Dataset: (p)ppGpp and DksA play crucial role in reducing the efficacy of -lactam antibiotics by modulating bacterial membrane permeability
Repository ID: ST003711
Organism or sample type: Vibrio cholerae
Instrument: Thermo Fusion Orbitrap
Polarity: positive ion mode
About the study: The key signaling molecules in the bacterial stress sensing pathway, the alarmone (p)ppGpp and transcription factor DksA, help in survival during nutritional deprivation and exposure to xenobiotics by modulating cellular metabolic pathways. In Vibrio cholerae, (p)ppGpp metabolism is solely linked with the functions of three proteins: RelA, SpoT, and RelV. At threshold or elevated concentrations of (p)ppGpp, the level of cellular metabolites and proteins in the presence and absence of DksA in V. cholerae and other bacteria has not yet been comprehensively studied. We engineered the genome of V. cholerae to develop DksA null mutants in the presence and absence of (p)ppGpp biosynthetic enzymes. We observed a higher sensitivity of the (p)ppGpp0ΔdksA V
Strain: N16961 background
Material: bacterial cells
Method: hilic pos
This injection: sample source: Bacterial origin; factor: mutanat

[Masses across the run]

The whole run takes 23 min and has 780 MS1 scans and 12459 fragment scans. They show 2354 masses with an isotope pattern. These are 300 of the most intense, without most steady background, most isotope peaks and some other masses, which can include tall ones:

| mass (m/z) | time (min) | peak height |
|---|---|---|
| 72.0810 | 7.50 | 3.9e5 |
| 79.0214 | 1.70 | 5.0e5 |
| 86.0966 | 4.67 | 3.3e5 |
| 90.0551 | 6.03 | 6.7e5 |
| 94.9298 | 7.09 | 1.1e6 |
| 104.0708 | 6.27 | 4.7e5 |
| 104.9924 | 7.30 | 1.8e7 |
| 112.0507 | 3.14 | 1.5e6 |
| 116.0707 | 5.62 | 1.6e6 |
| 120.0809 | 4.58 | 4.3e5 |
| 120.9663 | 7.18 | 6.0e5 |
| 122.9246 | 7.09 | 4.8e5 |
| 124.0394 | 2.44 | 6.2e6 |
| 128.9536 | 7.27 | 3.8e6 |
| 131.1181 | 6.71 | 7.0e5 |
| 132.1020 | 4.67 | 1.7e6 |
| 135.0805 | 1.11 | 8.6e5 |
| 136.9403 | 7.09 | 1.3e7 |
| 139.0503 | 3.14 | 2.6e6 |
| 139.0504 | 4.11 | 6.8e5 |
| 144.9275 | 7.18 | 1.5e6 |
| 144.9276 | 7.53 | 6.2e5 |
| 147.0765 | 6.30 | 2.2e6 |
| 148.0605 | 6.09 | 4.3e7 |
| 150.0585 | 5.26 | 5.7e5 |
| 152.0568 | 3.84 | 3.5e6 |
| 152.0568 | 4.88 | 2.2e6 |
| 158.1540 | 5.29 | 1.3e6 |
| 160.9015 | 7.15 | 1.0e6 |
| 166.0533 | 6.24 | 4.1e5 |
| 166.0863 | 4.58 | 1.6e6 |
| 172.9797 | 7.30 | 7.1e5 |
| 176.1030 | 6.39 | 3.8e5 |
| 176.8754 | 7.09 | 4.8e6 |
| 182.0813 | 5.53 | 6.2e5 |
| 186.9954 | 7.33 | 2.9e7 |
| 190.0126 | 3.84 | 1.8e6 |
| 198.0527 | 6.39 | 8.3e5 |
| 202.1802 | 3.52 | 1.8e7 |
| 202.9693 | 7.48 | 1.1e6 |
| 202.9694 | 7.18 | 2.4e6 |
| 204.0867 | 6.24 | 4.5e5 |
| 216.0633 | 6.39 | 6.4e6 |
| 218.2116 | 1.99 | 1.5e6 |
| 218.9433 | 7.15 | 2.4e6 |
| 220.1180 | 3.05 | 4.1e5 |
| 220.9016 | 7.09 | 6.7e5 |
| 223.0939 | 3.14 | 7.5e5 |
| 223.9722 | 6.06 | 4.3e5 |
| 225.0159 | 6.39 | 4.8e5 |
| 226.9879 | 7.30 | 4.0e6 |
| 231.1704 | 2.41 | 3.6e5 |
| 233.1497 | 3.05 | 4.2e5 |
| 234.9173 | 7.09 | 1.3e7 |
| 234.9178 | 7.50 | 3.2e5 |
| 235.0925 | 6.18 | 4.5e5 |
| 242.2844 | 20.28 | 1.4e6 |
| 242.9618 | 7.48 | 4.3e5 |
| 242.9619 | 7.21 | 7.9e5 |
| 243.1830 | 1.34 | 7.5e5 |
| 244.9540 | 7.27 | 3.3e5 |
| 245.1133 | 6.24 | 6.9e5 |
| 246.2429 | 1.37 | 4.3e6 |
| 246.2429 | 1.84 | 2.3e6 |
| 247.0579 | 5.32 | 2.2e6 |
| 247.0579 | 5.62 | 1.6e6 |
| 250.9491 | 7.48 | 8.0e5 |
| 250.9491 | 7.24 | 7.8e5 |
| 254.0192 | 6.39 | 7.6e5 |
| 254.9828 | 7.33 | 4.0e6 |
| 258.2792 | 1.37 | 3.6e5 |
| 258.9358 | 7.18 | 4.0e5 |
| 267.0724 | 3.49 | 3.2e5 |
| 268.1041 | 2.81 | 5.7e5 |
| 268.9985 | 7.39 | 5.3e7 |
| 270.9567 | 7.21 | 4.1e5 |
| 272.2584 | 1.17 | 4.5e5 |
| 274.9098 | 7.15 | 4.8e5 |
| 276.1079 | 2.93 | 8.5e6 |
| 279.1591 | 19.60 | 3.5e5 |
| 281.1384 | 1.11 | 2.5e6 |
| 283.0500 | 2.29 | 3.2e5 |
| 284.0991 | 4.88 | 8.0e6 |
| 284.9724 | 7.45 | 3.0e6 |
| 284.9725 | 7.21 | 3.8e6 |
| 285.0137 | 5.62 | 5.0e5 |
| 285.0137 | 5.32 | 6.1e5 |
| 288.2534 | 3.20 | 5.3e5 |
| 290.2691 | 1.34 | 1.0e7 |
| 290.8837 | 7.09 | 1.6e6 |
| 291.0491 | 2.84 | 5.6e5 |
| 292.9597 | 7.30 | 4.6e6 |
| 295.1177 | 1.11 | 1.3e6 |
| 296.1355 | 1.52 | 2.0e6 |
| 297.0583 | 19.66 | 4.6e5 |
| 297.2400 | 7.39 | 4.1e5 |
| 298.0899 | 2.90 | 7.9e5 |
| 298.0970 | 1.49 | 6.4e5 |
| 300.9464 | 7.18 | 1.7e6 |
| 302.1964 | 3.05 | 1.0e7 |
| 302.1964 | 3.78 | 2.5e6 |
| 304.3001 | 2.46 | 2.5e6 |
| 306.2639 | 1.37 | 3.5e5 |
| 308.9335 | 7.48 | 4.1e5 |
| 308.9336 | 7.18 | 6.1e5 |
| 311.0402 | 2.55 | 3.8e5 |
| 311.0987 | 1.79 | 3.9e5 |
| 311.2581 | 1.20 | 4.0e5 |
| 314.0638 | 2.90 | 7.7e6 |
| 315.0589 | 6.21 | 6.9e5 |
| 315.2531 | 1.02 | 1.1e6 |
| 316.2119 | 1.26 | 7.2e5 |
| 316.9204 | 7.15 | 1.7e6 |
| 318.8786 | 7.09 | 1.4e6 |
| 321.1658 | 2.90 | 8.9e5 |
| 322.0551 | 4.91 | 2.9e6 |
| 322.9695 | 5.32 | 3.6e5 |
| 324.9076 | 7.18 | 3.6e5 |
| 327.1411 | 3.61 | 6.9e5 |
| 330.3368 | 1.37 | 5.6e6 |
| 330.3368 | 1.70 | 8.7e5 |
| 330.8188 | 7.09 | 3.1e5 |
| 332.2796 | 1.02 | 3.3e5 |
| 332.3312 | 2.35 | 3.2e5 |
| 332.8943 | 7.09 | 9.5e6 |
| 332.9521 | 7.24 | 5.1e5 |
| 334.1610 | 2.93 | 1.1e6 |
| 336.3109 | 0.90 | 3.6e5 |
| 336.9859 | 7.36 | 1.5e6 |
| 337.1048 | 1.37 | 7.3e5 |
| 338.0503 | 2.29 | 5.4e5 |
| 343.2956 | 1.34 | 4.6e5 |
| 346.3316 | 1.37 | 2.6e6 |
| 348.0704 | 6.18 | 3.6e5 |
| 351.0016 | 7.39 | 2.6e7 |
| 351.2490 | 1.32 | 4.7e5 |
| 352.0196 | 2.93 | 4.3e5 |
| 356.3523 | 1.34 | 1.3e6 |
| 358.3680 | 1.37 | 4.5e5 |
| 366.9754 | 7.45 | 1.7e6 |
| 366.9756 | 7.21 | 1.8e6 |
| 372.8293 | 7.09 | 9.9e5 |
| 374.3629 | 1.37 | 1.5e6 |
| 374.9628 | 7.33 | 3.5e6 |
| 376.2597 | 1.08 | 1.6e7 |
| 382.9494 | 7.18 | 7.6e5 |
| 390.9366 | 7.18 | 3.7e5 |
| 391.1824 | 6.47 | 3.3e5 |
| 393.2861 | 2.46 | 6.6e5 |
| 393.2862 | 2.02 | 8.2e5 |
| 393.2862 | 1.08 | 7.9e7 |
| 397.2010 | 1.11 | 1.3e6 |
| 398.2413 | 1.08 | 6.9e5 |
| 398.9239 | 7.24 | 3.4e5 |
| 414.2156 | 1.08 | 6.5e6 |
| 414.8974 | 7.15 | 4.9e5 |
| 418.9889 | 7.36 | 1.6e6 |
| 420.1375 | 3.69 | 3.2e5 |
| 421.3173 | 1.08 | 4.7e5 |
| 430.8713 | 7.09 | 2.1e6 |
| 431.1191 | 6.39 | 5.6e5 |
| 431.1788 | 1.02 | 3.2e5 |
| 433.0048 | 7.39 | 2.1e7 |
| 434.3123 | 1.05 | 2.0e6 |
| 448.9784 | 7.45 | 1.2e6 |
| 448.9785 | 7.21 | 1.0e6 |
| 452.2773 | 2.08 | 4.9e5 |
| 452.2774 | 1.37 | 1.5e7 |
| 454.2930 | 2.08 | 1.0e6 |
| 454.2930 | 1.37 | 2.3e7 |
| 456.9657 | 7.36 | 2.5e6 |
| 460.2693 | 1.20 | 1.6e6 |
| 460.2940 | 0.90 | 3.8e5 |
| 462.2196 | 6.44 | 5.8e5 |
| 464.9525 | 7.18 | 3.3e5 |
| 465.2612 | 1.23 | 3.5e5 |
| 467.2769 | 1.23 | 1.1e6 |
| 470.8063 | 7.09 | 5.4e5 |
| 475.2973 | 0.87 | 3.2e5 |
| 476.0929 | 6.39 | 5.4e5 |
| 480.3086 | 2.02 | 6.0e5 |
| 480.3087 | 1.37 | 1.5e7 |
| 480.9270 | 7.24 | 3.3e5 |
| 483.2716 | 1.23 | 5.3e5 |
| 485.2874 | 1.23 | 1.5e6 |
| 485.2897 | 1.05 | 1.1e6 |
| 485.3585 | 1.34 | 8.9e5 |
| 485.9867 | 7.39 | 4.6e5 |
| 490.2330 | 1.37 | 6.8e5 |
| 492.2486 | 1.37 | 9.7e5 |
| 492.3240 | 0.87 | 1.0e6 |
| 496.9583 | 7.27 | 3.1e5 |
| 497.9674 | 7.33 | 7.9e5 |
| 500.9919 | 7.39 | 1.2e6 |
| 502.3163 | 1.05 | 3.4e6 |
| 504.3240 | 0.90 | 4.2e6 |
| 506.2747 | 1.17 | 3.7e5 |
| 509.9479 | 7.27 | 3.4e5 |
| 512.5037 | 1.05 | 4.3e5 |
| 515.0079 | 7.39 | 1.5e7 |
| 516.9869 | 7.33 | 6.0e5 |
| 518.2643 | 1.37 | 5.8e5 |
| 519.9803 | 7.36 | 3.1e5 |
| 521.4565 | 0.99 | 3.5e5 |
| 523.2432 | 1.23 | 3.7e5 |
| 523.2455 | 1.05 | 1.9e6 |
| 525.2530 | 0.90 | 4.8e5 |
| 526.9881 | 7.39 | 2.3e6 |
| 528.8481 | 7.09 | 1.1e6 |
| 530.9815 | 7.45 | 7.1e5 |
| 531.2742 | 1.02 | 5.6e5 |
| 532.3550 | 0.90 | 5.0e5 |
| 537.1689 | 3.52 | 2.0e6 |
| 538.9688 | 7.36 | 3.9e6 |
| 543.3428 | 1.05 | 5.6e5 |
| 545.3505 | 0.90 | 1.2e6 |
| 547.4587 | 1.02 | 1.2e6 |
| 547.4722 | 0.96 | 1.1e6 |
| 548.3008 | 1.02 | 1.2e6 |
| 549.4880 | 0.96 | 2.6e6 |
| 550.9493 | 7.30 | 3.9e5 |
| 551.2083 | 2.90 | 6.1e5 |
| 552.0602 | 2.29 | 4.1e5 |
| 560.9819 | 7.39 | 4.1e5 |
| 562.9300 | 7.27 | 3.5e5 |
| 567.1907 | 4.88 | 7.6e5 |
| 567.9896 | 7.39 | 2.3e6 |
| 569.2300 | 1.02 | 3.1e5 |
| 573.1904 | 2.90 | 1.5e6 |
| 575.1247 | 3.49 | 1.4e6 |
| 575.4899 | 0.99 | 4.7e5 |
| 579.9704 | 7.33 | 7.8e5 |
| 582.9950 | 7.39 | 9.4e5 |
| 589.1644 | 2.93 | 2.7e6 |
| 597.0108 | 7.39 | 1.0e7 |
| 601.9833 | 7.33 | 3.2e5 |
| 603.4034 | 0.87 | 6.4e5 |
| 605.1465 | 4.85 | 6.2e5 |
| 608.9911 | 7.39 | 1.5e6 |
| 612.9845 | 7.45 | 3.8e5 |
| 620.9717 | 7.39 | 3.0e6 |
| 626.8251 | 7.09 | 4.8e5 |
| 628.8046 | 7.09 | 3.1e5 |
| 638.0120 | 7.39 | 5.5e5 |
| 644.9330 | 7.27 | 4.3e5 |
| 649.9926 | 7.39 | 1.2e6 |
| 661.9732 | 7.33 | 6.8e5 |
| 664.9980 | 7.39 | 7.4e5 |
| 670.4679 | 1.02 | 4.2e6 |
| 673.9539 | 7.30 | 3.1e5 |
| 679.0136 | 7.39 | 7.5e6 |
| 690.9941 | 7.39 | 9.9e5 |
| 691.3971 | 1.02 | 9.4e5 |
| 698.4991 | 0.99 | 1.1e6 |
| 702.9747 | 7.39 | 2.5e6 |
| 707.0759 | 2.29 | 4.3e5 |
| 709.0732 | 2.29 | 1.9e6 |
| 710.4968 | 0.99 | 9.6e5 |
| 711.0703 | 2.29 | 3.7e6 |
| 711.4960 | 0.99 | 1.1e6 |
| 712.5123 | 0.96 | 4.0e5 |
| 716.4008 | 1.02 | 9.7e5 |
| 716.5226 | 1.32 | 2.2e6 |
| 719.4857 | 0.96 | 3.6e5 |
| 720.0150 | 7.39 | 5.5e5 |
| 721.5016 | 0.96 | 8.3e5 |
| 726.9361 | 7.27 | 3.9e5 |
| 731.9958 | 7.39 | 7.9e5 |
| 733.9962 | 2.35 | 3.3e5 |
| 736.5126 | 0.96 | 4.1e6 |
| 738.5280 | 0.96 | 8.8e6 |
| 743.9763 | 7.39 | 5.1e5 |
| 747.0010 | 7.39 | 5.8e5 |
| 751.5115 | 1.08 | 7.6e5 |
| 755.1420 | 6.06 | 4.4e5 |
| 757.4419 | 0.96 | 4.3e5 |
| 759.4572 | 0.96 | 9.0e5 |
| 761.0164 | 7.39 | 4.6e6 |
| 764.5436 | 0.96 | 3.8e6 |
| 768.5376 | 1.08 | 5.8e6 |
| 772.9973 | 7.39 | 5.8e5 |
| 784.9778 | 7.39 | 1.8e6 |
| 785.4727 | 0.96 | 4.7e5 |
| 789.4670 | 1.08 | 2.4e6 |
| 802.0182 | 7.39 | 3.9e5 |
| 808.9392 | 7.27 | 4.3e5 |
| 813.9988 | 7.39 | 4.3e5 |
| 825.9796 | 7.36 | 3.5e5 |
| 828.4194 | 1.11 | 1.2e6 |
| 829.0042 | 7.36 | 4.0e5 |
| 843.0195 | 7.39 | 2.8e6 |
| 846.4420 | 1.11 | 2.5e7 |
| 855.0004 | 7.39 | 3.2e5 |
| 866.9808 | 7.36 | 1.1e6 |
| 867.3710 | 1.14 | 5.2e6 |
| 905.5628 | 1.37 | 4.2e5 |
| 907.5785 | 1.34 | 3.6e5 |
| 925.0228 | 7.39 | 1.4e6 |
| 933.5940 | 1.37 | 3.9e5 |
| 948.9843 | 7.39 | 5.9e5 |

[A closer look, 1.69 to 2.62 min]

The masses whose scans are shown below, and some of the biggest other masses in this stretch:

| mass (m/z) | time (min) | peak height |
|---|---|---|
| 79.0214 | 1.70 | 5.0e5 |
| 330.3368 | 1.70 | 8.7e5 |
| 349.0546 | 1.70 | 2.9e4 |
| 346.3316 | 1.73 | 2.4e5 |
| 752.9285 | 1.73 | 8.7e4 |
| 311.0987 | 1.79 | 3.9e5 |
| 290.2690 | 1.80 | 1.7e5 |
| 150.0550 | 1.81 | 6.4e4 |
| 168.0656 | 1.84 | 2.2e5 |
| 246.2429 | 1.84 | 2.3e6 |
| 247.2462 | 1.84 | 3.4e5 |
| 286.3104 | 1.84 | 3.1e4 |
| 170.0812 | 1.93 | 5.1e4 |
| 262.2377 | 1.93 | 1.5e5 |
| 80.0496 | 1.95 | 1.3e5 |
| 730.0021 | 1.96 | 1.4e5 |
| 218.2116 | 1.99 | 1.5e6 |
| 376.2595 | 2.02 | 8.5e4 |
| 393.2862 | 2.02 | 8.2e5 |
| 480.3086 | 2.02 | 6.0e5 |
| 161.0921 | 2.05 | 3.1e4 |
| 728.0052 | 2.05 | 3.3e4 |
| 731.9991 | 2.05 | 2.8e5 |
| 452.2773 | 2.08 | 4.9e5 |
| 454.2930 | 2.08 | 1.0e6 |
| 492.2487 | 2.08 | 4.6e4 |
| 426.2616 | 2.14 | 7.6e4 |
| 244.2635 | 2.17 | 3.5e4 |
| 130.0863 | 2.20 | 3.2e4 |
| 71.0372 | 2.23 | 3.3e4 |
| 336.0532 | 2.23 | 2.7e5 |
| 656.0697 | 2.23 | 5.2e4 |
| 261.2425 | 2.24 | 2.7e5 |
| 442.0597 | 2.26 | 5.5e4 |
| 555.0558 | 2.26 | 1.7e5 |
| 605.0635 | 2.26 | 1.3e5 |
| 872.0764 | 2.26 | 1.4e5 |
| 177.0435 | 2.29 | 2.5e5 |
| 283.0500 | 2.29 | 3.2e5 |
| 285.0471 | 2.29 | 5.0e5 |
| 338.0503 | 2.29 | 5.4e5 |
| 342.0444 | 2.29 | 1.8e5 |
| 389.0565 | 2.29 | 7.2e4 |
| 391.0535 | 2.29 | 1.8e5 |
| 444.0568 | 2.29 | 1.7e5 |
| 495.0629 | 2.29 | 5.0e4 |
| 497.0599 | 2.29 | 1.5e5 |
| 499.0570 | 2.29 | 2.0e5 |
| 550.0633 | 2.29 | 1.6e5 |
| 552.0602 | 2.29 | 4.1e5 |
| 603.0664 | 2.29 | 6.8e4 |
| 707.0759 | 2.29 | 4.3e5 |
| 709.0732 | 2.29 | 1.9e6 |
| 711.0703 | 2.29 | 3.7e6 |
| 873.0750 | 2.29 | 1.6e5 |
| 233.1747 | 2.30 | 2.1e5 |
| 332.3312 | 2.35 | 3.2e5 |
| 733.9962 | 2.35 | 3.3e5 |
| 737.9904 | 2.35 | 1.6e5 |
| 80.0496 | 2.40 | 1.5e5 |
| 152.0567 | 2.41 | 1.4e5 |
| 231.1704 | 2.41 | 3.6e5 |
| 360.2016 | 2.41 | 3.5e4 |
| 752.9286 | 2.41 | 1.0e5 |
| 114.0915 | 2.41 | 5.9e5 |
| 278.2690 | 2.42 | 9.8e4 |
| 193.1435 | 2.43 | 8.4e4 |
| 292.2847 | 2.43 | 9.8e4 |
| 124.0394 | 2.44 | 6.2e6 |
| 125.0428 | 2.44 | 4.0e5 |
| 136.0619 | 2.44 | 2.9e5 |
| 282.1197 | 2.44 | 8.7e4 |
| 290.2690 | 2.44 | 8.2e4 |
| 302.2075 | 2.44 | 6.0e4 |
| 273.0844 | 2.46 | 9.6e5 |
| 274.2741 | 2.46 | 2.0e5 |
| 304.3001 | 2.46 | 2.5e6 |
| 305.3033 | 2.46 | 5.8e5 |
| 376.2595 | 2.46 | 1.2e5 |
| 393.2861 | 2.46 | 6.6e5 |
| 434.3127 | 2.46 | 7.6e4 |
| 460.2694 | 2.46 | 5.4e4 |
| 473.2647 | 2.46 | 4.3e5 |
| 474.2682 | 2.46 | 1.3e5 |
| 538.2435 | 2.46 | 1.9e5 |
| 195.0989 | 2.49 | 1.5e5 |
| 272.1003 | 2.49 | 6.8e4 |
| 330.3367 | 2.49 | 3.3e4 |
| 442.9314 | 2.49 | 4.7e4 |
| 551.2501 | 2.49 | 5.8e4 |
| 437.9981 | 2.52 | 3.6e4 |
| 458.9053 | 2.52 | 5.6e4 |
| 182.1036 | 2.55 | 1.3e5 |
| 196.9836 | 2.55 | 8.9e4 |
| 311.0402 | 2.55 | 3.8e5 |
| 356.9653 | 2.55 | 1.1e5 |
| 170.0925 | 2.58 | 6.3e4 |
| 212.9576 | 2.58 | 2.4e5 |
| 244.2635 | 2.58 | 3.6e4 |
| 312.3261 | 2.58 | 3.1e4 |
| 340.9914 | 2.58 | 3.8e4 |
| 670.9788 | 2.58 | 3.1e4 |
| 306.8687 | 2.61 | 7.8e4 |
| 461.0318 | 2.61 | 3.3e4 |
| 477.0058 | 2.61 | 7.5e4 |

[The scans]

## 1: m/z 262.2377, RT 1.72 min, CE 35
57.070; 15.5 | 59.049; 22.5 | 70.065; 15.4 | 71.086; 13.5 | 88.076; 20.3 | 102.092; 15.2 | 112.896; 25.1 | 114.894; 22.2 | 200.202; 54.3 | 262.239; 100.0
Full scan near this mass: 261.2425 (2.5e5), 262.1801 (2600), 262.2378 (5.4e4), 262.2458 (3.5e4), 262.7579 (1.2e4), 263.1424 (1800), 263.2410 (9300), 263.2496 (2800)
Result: Fragment formulas: 200.202 C12H26NO+, 88.076 C4H10NO+, 59.049 C3H7O+. [M+H]+ of C14H31NO3; best candidate, uncertain: 2-[2-(2-hydroxyethoxy)ethyl-octylamino]ethanol, CCCCCCCCN(CCO)CCOCCO.
Structure candidates for C14H31NO3 [M+H]+, most likely first: 2-[2-(2-hydroxyethoxy)ethyl-octylamino]ethanol, CCCCCCCCN(CCO)CCOCCO (67%) | something else (33%)

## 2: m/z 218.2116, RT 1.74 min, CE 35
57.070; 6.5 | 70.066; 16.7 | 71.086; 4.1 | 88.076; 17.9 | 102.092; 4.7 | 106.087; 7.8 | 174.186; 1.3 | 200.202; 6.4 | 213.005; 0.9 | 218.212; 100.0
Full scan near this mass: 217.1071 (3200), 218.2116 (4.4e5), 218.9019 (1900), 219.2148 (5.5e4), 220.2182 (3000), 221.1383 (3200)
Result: [M+H]+ of C12H27NO2; best candidate, uncertain: 2-[2-hydroxyethyl(octyl)amino]ethanol, CCCCCCCCN(CCO)CCO. Class: Organonitrogen compounds.
Structure candidates, most likely first: 2-[2-hydroxyethyl(octyl)amino]ethanol, CCCCCCCCN(CCO)CCO as [M+H]+ (60%) | Dodecanoic acid, CCCCCCCCCCCC(=O)O as [M+NH4]+ (7%) | something else (33%)

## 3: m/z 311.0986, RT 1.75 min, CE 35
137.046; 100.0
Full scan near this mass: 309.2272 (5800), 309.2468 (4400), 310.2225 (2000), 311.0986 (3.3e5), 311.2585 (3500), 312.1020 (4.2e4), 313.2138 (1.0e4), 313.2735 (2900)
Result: Likely formula C12H14N4O6 ([M+H]+, ion C12H15N4O6+). Class: Purine nucleosides.
Structure candidates for C12H14N4O6 [M+H]+, most likely first: CC(=O)OCC1OC(n2cnc3c(=O)[nH]cnc32)C(O)C1O (28%) | something else (72%)

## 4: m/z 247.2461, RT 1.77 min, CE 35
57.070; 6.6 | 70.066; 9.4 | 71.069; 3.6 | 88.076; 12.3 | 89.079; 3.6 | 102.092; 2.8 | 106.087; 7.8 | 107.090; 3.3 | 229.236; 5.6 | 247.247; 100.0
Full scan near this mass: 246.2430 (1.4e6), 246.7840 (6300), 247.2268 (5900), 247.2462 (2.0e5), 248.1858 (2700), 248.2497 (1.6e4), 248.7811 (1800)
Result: The ion is C14H32NO2+. The selected precursor is its M+1 isotope peak.

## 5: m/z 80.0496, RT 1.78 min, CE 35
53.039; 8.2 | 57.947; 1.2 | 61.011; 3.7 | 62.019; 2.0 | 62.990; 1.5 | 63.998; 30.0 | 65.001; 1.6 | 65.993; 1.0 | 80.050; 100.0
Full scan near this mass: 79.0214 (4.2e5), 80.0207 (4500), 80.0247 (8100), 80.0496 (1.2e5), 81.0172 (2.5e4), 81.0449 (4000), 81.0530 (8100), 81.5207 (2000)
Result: Tentative composition C5H6N+.

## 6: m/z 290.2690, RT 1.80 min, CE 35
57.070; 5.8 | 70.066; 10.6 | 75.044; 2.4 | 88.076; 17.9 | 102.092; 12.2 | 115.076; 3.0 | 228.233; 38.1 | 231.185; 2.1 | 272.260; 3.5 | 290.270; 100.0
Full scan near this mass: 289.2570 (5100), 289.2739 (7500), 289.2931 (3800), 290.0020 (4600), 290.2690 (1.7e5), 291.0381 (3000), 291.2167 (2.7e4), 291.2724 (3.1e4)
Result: Peaks explained: 228.233 C14H30NO+, 102.092 C5H12NO+, 88.076 C4H10NO+. Tentatively 2-[decyl-[2-(2-hydroxyethoxy)ethyl]amino]ethanol, CCCCCCCCCCN(CCO)CCOCCO or a related isomer (C16H35NO3, [M+H]+). Class: Organonitrogen compounds.

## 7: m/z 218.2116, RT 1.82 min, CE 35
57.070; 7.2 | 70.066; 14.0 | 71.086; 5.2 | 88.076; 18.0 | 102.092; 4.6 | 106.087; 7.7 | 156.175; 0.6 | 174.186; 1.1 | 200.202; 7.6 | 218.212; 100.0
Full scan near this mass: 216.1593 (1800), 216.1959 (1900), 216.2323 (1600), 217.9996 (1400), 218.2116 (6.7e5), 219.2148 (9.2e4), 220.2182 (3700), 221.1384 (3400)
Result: Assigned product ions: 200.202 C12H26NO+, 106.087 C4H12NO2+, 88.076 C4H10NO+, 71.086 C5H11+, 70.066 C4H8N+, 57.070 C4H9+. [M+H]+ of C12H27NO2; best candidate, uncertain: 2-[2-hydroxyethyl(octyl)amino]ethanol, CCCCCCCCN(CCO)CCO. Class: Organonitrogen compounds.
Structure candidates, most likely first: 2-[2-hydroxyethyl(octyl)amino]ethanol, CCCCCCCCN(CCO)CCO as [M+H]+ (60%) | Dodecanoic acid, CCCCCCCCCCCC(=O)O as [M+NH4]+ (7%) | something else (33%)

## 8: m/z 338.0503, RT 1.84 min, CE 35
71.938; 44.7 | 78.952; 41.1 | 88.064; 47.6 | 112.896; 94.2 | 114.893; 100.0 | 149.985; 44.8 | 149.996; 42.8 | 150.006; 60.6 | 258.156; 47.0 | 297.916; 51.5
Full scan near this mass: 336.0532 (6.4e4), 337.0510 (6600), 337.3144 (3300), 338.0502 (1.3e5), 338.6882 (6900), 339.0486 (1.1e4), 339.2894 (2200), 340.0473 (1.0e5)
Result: Reads as inorganic or metal-containing ion. This scan alone may not settle the call.

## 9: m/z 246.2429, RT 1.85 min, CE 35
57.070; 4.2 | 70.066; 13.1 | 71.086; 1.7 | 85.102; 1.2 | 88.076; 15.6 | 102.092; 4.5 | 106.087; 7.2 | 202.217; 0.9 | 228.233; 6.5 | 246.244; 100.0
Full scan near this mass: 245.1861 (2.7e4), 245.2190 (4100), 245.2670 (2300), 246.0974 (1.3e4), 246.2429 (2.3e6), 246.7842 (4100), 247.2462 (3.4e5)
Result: Fragments: 228.233 C14H30NO+, 71.086 C5H11+, 57.070 C4H9+. The ion is C14H32NO2+.

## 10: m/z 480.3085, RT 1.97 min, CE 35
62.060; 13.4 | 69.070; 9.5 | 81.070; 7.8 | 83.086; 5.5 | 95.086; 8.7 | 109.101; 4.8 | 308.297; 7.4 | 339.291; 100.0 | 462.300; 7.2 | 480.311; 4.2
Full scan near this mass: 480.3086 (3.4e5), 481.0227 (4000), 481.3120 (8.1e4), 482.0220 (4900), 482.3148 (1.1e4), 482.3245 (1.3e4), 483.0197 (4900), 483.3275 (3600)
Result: Assigned product ions: 339.291 C21H39O3+, 62.060 C2H8NO+. LPE 18:1, C23H46NO7P, [M+H]+; lysophosphatidylethanolamine by its class-specific fragments. Double-bond position and branching are not determined.

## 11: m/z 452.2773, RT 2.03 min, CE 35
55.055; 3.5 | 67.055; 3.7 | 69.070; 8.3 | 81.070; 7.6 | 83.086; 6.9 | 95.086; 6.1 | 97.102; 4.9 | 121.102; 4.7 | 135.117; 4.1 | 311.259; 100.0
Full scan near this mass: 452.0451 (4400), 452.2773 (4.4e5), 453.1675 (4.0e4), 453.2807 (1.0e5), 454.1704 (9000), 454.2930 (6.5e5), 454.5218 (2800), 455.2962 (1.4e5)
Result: Peaks explained: 311.259 C19H35O3+, 69.070 C5H9+. [M+H]+ of LPE 16:1, C21H42NO7P (rule-based lipid annotation). The chain is known only by its carbons and double bonds.

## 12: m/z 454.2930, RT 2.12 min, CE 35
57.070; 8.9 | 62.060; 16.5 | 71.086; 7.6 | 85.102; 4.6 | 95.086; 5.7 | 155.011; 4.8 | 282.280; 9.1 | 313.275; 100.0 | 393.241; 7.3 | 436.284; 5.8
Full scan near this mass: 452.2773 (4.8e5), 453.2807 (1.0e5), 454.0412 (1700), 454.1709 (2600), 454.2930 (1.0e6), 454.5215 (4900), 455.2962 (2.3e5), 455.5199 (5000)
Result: Fragment formulas: 313.275 C19H37O3+, 282.280 C18H36NO+, 62.060 C2H8NO+, 57.070 C4H9+. [M+H]+ of LPE 16:0, C21H44NO7P (rule-based lipid annotation).

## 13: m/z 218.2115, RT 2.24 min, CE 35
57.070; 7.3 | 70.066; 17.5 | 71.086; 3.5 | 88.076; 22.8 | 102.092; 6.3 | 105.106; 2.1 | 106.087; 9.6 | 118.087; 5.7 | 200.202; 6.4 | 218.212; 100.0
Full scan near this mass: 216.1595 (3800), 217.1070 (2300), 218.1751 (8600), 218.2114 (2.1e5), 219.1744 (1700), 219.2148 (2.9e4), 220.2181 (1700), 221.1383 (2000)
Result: Peaks explained: 88.076 C4H10NO+, 70.066 C4H8N+. [M+H]+ of C12H27NO2; best candidate, uncertain: 2-[2-hydroxyethyl(octyl)amino]ethanol, CCCCCCCCN(CCO)CCO. Class: Organonitrogen compounds.
Structure candidates, most likely first: 2-[2-hydroxyethyl(octyl)amino]ethanol, CCCCCCCCN(CCO)CCO as [M+H]+ (59%) | Dodecanoic acid, CCCCCCCCCCCC(=O)O as [M+NH4]+ (7%) | something else (34%)

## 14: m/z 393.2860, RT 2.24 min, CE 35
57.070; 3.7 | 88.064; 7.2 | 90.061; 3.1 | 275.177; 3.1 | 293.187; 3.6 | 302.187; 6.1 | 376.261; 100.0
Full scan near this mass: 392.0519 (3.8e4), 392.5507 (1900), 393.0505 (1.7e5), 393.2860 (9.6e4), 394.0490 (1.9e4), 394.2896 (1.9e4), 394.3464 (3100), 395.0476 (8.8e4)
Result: Tentatively CC(C)(C)C(=O)Nc1cc(NC(=O)C(C)(C)C)cc(NC(=O)C(C)(C)C)c1 or a related isomer (C21H33N3O3, [M+NH4]+). Class: Benzene and substituted derivatives. The spectrum may be mixed.
Structure candidates for C21H33N3O3 [M+NH4]+, most likely first: CC(C)(C)C(=O)Nc1cc(NC(=O)C(C)(C)C)cc(NC(=O)C(C)(C)C)c1 (36%) | something else (64%)

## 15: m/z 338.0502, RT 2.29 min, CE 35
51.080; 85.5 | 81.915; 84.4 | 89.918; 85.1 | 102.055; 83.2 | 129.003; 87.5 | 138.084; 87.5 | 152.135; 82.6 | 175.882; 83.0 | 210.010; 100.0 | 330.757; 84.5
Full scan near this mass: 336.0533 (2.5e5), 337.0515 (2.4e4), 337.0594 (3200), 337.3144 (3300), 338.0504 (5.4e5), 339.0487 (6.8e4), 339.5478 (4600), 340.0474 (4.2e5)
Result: Reads as inorganic or metal-containing ion. This scan alone may not settle the call.

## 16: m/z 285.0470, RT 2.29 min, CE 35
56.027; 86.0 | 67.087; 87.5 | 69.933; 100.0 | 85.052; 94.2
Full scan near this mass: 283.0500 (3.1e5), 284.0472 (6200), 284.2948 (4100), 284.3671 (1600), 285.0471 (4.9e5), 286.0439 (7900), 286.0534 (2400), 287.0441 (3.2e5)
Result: Tentative composition C10H13N4O2S2+. This scan alone may not settle the call.

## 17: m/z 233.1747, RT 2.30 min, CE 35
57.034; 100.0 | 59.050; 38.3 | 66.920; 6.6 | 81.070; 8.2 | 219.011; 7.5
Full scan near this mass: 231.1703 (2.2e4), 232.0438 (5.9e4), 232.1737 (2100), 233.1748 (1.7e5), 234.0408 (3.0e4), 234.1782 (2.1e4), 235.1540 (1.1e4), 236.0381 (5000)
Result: Fragments: 81.070 C6H9+, 59.050 C3H7O+, 57.034 C3H5O+. The ion is C12H25O4+.
Structure candidates, most likely first: C=CCOCC(C)OCC(C)OCC(C)O as [M+H]+ (5%) | Tetrapropylene glycol, CC(O)COC(C)COC(C)COC(C)CO as [M+H-H2O]+ (5%) | something else (90%)

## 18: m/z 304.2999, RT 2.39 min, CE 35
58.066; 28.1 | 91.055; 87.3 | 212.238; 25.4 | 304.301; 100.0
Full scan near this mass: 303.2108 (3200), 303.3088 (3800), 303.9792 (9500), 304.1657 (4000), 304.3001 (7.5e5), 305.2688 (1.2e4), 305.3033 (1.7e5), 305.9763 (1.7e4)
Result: Assigned ions: 91.055 C7H7+, 58.066 C3H8N+. [M]+ of C21H38N: Benzododecinium, CCCCCCCCCCCC[N+](C)(C)Cc1ccccc1, or an isomer much like it. Class: Benzene and substituted derivatives.

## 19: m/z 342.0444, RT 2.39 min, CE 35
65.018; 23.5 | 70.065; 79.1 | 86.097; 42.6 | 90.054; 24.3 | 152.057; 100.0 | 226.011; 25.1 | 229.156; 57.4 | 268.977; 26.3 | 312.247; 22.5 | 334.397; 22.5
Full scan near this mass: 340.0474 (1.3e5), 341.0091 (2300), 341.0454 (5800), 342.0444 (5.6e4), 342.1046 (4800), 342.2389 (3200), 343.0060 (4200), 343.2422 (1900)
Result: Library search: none. No confident formula.

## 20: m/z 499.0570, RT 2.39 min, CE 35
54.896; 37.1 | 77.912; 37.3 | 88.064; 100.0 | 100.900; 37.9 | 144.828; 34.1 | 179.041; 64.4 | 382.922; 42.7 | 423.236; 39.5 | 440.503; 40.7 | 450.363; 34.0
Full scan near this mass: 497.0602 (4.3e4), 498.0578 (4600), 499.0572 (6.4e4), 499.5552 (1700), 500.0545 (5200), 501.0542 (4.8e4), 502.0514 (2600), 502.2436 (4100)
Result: Reads as inorganic or metal-containing ion.

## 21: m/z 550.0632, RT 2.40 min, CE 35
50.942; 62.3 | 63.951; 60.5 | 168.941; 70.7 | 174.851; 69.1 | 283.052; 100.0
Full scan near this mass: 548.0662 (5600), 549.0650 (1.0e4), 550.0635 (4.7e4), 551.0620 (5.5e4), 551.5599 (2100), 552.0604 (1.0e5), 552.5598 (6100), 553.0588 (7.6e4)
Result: Reads as inorganic or metal-containing ion.

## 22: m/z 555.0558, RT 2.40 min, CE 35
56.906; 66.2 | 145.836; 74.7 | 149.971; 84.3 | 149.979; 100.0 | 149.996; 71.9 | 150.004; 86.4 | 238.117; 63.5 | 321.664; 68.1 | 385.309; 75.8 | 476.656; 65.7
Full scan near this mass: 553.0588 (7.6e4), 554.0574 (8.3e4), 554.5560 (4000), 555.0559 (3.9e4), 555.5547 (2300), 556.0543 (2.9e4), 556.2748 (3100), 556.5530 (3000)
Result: Reads as inorganic or metal-containing ion.

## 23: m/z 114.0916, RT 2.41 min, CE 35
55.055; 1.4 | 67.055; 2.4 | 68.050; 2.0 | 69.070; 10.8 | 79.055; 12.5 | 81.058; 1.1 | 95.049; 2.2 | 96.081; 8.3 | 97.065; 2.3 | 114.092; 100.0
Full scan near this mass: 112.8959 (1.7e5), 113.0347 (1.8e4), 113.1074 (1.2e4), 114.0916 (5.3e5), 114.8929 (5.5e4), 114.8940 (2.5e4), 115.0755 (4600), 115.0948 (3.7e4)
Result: The ion is C6H12NO+.

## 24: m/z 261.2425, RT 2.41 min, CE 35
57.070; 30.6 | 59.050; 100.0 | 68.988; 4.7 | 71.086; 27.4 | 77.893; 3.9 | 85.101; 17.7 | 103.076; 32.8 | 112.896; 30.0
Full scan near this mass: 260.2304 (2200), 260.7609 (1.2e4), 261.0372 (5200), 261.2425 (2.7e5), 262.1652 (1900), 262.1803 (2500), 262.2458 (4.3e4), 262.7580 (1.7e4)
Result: Peaks explained: 103.076 C5H11O2+, 85.101 C6H13+, 71.086 C5H11+, 59.050 C3H7O+, 57.070 C4H9+. Likely formula C15H32O3 ([M+H]+, ion C15H33O3+). Class: Organooxygen compounds.
Structure candidates for C15H32O3 [M+H]+, most likely first: 1-[2-(2-methoxyethoxy)ethoxy]decane, CCCCCCCCCCOCCOCCOC (45%) | something else (55%)

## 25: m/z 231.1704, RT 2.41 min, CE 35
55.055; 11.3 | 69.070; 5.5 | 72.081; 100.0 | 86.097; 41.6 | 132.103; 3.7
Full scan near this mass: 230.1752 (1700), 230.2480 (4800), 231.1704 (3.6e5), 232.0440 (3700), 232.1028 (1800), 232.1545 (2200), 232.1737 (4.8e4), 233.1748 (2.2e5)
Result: Peaks explained: 86.097 C5H12N+, 72.081 C4H10N+. Likely formula C11H22N2O3 ([M+H]+, ion C11H23N2O3+). Class: Carboxylic acids and derivatives.
Structure candidates for C11H22N2O3 [M+H]+, most likely first: Valylleucine, CC(C)CC(NC(=O)C(N)C(C)C)C(=O)O (15%) | ValylIsoleucine, CCC(C)C(NC(=O)C(N)C(C)C)C(=O)O (9%) | something else (76%)

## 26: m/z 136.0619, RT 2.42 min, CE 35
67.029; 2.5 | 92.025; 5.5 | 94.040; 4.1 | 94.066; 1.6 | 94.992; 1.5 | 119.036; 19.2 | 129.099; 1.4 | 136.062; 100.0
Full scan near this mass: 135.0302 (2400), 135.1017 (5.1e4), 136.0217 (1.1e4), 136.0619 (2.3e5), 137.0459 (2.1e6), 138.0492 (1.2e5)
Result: Peaks explained: 119.036 C5H3N4+, 92.025 C4H2N3+. The ion is C5H6N5+. Class: Imidazopyrimidines.

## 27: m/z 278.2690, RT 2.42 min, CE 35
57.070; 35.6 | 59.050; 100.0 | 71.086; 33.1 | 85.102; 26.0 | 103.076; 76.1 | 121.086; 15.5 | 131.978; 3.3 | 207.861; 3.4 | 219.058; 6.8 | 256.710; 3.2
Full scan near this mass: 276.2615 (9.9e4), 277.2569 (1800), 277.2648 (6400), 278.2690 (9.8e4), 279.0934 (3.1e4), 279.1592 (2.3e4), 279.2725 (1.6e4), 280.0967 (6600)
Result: Fragments: 103.076 C5H11O2+, 59.050 C3H7O+, 57.070 C4H9+. Tentatively 1-[2-(2-methoxyethoxy)ethoxy]decane, CCCCCCCCCCOCCOCCOC or a related isomer (C15H32O3, [M+NH4]+). Class: Organooxygen compounds.

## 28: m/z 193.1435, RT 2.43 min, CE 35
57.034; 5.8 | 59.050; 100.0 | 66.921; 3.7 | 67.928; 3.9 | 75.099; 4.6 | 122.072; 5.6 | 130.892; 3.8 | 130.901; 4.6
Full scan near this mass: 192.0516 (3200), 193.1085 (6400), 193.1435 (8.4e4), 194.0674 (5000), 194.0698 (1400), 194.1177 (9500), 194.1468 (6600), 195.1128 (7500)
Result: Assigned product ions: 59.050 C3H7O+, 57.034 C3H5O+. The ion is C9H21O4+.
Structure candidates for C9H20O4 [M+H]+, most likely first: 2-[2-(2-hydroxypropoxy)propoxy]propan-1-ol, CC(O)COC(C)COC(C)CO (26%) | CC(CO)OCCCOCCCO (in silico) (4%) | something else (70%)

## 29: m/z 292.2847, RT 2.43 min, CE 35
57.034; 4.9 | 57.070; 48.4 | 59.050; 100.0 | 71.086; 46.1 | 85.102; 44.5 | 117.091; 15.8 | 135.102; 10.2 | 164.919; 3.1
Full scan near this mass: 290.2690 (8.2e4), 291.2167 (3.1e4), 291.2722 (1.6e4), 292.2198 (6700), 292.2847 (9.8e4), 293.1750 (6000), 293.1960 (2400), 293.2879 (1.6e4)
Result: Assigned ions: 85.102 C6H13+, 71.086 C5H11+, 59.050 C3H7O+, 57.070 C4H9+. Likely formula C16H34O3 ([M+NH4]+, ion C16H38NO3+).

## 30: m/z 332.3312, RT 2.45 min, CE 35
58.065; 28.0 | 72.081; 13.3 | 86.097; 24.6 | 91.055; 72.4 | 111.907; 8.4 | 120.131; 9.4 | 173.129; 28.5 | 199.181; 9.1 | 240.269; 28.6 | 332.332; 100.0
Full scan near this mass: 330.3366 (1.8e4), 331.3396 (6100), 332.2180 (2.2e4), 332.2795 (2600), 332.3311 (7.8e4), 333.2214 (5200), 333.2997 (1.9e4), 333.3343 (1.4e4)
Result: Assigned product ions: 240.269 C16H34N+, 91.055 C7H7+, 58.065 C3H8N+. Likely formula C23H42N ([M]+, ion C23H42N+). Class: Benzene and substituted derivatives.

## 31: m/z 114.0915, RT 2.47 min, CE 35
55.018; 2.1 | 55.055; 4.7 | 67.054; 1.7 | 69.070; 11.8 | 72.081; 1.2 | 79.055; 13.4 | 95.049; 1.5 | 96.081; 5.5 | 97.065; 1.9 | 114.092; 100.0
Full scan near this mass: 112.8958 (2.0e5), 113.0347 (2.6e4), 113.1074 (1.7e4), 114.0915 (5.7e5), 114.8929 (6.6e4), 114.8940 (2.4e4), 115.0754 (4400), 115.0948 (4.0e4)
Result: Peaks explained: 79.055 C6H7+, 69.070 C5H9+. The ion is C6H12NO+.

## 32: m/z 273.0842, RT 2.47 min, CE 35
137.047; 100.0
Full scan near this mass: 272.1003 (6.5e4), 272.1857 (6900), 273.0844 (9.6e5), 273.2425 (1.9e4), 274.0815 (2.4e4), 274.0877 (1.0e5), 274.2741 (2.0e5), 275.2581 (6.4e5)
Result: The ion is C10H9N8O2+. Class: Imidazopyrimidines.

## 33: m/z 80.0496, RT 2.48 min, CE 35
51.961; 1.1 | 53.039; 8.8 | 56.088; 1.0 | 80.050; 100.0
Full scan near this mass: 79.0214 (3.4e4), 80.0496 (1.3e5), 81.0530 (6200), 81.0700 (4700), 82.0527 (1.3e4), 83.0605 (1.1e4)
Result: The ion is C5H6N+. May be an in-source fragment.

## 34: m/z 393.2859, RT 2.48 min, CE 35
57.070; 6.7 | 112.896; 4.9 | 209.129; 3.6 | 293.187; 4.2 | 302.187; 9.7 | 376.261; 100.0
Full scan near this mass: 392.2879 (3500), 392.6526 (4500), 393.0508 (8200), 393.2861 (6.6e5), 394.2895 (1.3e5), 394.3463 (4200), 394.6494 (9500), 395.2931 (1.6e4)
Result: Tentatively CC(C)(C)C(=O)Nc1cc(NC(=O)C(C)(C)C)cc(NC(=O)C(C)(C)C)c1 or a related isomer (C21H33N3O3, [M+NH4]+). Class: Benzene and substituted derivatives.
Structure candidates for C21H33N3O3 [M+NH4]+, most likely first: CC(C)(C)C(=O)Nc1cc(NC(=O)C(C)(C)C)cc(NC(=O)C(C)(C)C)c1 (36%) | something else (64%)

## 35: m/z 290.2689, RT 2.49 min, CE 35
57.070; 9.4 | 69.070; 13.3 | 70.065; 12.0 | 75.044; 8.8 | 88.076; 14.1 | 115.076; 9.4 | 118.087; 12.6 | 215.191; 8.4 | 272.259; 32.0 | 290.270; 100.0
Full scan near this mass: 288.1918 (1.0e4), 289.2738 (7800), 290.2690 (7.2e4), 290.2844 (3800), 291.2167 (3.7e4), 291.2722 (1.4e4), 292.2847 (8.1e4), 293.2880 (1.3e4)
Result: Peaks explained: 272.259 C16H34NO2+, 88.076 C4H10NO+. Likely formula C16H35NO3 ([M+H]+, ion C16H36NO3+).
Structure candidates for C16H35NO3 [M+H]+, most likely first: 1-[bis(2-hydroxyethyl)amino]dodecan-2-ol, CCCCCCCCCCC(O)CN(CCO)CCO (41%) | something else (59%)

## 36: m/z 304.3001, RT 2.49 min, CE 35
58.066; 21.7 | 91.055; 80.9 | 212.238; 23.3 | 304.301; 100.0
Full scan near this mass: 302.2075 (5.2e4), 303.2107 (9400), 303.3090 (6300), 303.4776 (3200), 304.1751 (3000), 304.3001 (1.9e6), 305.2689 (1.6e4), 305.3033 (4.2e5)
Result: Assigned product ions: 212.238 C14H30N+, 91.055 C7H7+, 58.066 C3H8N+. [M]+ of C21H38N: Benzododecinium, CCCCCCCCCCCC[N+](C)(C)Cc1ccccc1, or an isomer much like it. Class: Benzene and substituted derivatives.

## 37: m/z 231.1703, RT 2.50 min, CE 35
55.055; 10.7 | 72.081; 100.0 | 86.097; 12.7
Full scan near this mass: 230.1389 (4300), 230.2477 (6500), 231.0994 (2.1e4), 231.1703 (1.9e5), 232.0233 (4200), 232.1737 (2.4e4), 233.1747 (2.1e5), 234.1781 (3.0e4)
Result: Fragment formulas: 86.097 C5H12N+, 72.081 C4H10N+. Likely formula C11H22N2O3 ([M+H]+, ion C11H23N2O3+). Class: Carboxylic acids and derivatives.
Structure candidates for C11H22N2O3 [M+H]+, most likely first: Valylleucine, CC(C)CC(NC(=O)C(N)C(C)C)C(=O)O (8%) | ValylIsoleucine, CCC(C)C(NC(=O)C(N)C(C)C)C(=O)O (5%) | something else (87%)

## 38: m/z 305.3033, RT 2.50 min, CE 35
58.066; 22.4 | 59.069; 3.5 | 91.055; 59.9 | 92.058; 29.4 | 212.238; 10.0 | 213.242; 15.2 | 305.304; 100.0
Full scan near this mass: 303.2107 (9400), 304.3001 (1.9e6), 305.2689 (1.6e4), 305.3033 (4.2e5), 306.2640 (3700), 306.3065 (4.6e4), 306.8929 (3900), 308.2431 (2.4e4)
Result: [M]+ of C21H38N: Benzododecinium, CCCCCCCCCCCC[N+](C)(C)Cc1ccccc1, or an isomer much like it. Class: Benzene and substituted derivatives. The selected precursor is its M+1 isotope peak.

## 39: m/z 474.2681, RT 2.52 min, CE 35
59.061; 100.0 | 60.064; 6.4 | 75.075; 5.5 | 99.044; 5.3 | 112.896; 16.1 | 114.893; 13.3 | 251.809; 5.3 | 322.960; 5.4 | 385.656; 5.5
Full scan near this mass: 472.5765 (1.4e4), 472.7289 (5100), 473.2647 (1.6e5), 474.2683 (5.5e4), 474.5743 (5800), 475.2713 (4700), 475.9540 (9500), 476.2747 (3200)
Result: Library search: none. No confident formula.

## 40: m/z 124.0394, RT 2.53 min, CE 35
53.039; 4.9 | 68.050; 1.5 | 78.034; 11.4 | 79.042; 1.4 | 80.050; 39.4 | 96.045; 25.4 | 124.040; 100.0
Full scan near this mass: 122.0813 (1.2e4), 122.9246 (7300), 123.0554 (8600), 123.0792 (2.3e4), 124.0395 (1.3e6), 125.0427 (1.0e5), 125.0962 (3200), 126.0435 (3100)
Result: The precursor loses CO (carbon monoxide) to 96.045, CO2 (carbon dioxide) to 80.050. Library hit: nicotinic acid; C6H5NO2; [M+H]+; O=C(O)c1cccnc1. Alternative with the same formula: Isonicotinic acid (O=C(O)c1ccncc1). (Pyridines and derivatives)

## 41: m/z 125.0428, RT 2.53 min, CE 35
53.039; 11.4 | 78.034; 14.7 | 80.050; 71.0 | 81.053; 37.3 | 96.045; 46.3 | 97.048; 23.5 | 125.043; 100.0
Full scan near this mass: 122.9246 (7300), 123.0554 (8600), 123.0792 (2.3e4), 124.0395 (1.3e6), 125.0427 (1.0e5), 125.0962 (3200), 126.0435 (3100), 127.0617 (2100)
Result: Likely nicotinic acid, O=C(O)c1cccnc1 (C6H5NO2, [M+H]+). Class: Pyridines and derivatives. The selected precursor is its M+1 isotope peak.

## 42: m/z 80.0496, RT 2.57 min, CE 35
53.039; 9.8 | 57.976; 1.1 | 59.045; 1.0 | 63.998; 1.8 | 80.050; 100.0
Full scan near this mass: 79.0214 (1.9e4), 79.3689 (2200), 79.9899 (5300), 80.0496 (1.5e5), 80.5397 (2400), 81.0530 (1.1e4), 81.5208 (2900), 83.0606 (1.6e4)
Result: The ion is C5H6N+. May be an in-source fragment.

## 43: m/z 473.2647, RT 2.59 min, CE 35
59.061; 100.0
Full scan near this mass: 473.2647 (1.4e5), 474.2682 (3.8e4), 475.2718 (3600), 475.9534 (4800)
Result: Tentative composition C26H37N2O6+.

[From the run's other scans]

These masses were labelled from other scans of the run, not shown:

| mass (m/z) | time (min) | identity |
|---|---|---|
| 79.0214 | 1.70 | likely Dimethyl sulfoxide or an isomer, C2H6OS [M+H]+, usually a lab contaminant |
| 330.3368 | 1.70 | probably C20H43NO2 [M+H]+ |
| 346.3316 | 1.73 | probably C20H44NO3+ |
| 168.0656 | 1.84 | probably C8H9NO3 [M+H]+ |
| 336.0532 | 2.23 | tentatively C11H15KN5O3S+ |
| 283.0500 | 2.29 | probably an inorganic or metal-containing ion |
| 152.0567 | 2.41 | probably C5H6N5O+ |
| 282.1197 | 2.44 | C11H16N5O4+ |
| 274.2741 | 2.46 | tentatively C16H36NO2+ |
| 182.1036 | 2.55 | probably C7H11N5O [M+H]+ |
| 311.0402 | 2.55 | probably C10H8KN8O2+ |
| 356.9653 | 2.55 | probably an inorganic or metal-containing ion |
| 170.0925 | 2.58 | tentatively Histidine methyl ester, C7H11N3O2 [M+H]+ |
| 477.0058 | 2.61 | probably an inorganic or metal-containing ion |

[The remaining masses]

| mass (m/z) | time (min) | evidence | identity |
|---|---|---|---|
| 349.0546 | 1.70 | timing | probably [M+K]+ of the molecule that gives 311.0987 (C12H14N4O6) |
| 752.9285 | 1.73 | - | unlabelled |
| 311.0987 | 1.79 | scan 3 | probably C12H14N4O6 [M+H]+ |
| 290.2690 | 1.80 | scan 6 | tentatively 2-[decyl-[2-(2-hydroxyethoxy)ethyl]amino]ethanol or an isomer, C16H35NO3 [M+H]+, usually a lab contaminant |
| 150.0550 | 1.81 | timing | probably [M+H-H2O]+ of the molecule that gives 168.0656 (C8H9NO3) |
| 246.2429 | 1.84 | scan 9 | C14H32NO2+ |
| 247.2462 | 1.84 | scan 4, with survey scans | probably an isotope peak of 246.2429 |
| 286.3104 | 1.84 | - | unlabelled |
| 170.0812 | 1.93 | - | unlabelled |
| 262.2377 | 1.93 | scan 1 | tentatively 2-[2-(2-hydroxyethoxy)ethyl-octylamino]ethanol, C14H31NO3 [M+H]+, usually a lab contaminant |
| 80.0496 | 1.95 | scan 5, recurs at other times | tentatively C5H6N+ (perhaps background, or a peak's tail) |
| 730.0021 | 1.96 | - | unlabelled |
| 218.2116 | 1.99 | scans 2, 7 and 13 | tentatively 2-[2-hydroxyethyl(octyl)amino]ethanol, C12H27NO2 [M+H]+, usually a lab contaminant |
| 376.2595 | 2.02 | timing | probably [M+H]+ of the molecule that gives 393.2862 (C21H33N3O3), usually a lab contaminant |
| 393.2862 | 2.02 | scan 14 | tentatively CC(C)(C)C(=O)Nc1cc(NC(=O)C(C)(C)C)cc(NC(=O)C(C)(C)C)c1 or an isomer, C21H33N3O3 [M+NH4]+ (the spectrum may be mixed), usually a lab contaminant |
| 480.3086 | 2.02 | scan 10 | LPE 18:1, C23H46NO7P [M+H]+ |
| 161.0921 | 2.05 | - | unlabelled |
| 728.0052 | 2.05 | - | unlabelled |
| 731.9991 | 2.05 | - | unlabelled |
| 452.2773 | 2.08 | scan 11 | LPE 16:1, C21H42NO7P [M+H]+ |
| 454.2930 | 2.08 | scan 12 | LPE 16:0, C21H44NO7P [M+H]+ |
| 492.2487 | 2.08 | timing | probably [M+K]+ of the molecule that gives 454.2930 (LPE 16:0) |
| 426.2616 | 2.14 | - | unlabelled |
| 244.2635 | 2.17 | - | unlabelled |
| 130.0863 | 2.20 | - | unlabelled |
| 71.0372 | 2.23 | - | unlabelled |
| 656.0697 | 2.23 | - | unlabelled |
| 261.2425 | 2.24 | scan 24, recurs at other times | probably C15H32O3 [M+H]+ (perhaps background, or a peak's tail) |
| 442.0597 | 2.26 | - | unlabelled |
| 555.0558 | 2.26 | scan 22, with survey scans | probably an isotope peak of 553.0588 |
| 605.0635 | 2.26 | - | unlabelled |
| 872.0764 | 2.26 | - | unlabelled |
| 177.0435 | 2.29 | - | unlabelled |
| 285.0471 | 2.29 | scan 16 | tentatively C10H13N4O2S2+ |
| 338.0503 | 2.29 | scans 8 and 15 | probably an inorganic or metal-containing ion |
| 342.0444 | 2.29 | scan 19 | unlabelled |
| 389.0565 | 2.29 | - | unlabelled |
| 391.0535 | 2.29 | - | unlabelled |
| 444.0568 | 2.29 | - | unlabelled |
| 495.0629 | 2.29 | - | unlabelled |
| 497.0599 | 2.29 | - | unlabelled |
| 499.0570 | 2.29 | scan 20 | probably an inorganic or metal-containing ion |
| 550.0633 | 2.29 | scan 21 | probably an inorganic or metal-containing ion |
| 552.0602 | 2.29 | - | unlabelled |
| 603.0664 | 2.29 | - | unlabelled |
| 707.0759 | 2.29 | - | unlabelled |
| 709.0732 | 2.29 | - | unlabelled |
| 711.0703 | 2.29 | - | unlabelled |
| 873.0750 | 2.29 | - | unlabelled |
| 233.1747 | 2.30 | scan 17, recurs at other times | C12H25O4+ (perhaps background, or a peak's tail) |
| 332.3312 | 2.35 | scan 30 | probably C23H42N [M]+ |
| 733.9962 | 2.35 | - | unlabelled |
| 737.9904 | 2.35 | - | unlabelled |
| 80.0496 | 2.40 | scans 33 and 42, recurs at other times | C5H6N+ (perhaps background, or a peak's tail) |
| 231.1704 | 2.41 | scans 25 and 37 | probably C11H22N2O3 [M+H]+ |
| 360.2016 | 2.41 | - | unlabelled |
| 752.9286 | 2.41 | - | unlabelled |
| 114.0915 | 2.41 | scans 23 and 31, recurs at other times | C6H12NO+ (perhaps background, or a peak's tail) |
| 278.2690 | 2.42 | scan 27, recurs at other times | tentatively 1-[2-(2-methoxyethoxy)ethoxy]decane or an isomer, C15H32O3 [M+NH4]+, usually a lab contaminant (perhaps background, or a peak's tail) |
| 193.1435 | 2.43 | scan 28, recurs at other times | C9H21O4+ (perhaps background, or a peak's tail) |
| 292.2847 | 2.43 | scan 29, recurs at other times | probably C16H34O3 [M+NH4]+ (perhaps background, or a peak's tail) |
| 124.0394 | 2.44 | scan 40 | putatively nicotinic acid or an isomer, C6H5NO2 [M+H]+ |
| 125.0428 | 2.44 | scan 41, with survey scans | probably an isotope peak of 124.0394 |
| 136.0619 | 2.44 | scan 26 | C5H6N5+ |
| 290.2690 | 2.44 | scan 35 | probably C16H35NO3 [M+H]+ |
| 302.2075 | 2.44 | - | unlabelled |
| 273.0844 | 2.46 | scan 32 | C10H9N8O2+ |
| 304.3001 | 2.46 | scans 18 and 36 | Benzododecinium or an isomer, C21H38N [M]+, usually a lab contaminant |
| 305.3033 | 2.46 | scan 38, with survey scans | probably an isotope peak of 304.3001 |
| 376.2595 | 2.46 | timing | probably [M+H]+ of the molecule that gives 393.2861 (C21H33N3O3), usually a lab contaminant |
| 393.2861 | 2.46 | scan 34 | tentatively CC(C)(C)C(=O)Nc1cc(NC(=O)C(C)(C)C)cc(NC(=O)C(C)(C)C)c1 or an isomer, C21H33N3O3 [M+NH4]+, usually a lab contaminant |
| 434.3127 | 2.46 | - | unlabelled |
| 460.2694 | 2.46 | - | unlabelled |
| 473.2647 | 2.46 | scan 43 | tentatively C26H37N2O6+ |
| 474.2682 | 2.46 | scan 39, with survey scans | probably an isotope peak of 473.2647 |
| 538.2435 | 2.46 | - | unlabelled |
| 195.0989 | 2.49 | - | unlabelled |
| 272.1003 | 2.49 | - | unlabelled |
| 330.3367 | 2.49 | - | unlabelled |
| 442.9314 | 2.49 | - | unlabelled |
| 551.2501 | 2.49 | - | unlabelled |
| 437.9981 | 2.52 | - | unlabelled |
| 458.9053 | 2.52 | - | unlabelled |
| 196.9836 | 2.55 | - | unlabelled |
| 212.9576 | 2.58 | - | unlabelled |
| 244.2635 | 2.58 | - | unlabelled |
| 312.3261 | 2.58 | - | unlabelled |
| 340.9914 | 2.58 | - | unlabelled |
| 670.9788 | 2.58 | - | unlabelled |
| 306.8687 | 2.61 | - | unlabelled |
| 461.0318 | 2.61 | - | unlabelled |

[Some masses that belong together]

- At 1.79 min, 2 masses probably come from one molecule, C12H14N4O6: 311.0987 [M+H]+ and 349.0546 [M+K]+.
- At 1.84 min, 2 masses probably come from one molecule, C8H9NO3: 168.0656 [M+H]+ and 150.0550 [M+H-H2O]+.
- At 2.02 min, 2 masses probably come from one molecule, tentatively CC(C)(C)C(=O)Nc1cc(NC(=O)C(C)(C)C)cc(NC(=O)C(C)(C)C)c1 or an isomer (C21H33N3O3), usually a lab contaminant: 393.2862 [M+NH4]+ and 376.2595 [M+H]+.
- At 2.08 min, 2 masses probably come from one molecule, LPE 16:0 (C21H44NO7P): 454.2930 [M+H]+ and 492.2487 [M+K]+.
- At 2.46 min, 2 masses probably come from one molecule, tentatively CC(C)(C)C(=O)Nc1cc(NC(=O)C(C)(C)C)cc(NC(=O)C(C)(C)C)c1 or an isomer (C21H33N3O3), usually a lab contaminant: 393.2861 [M+NH4]+ and 376.2595 [M+H]+.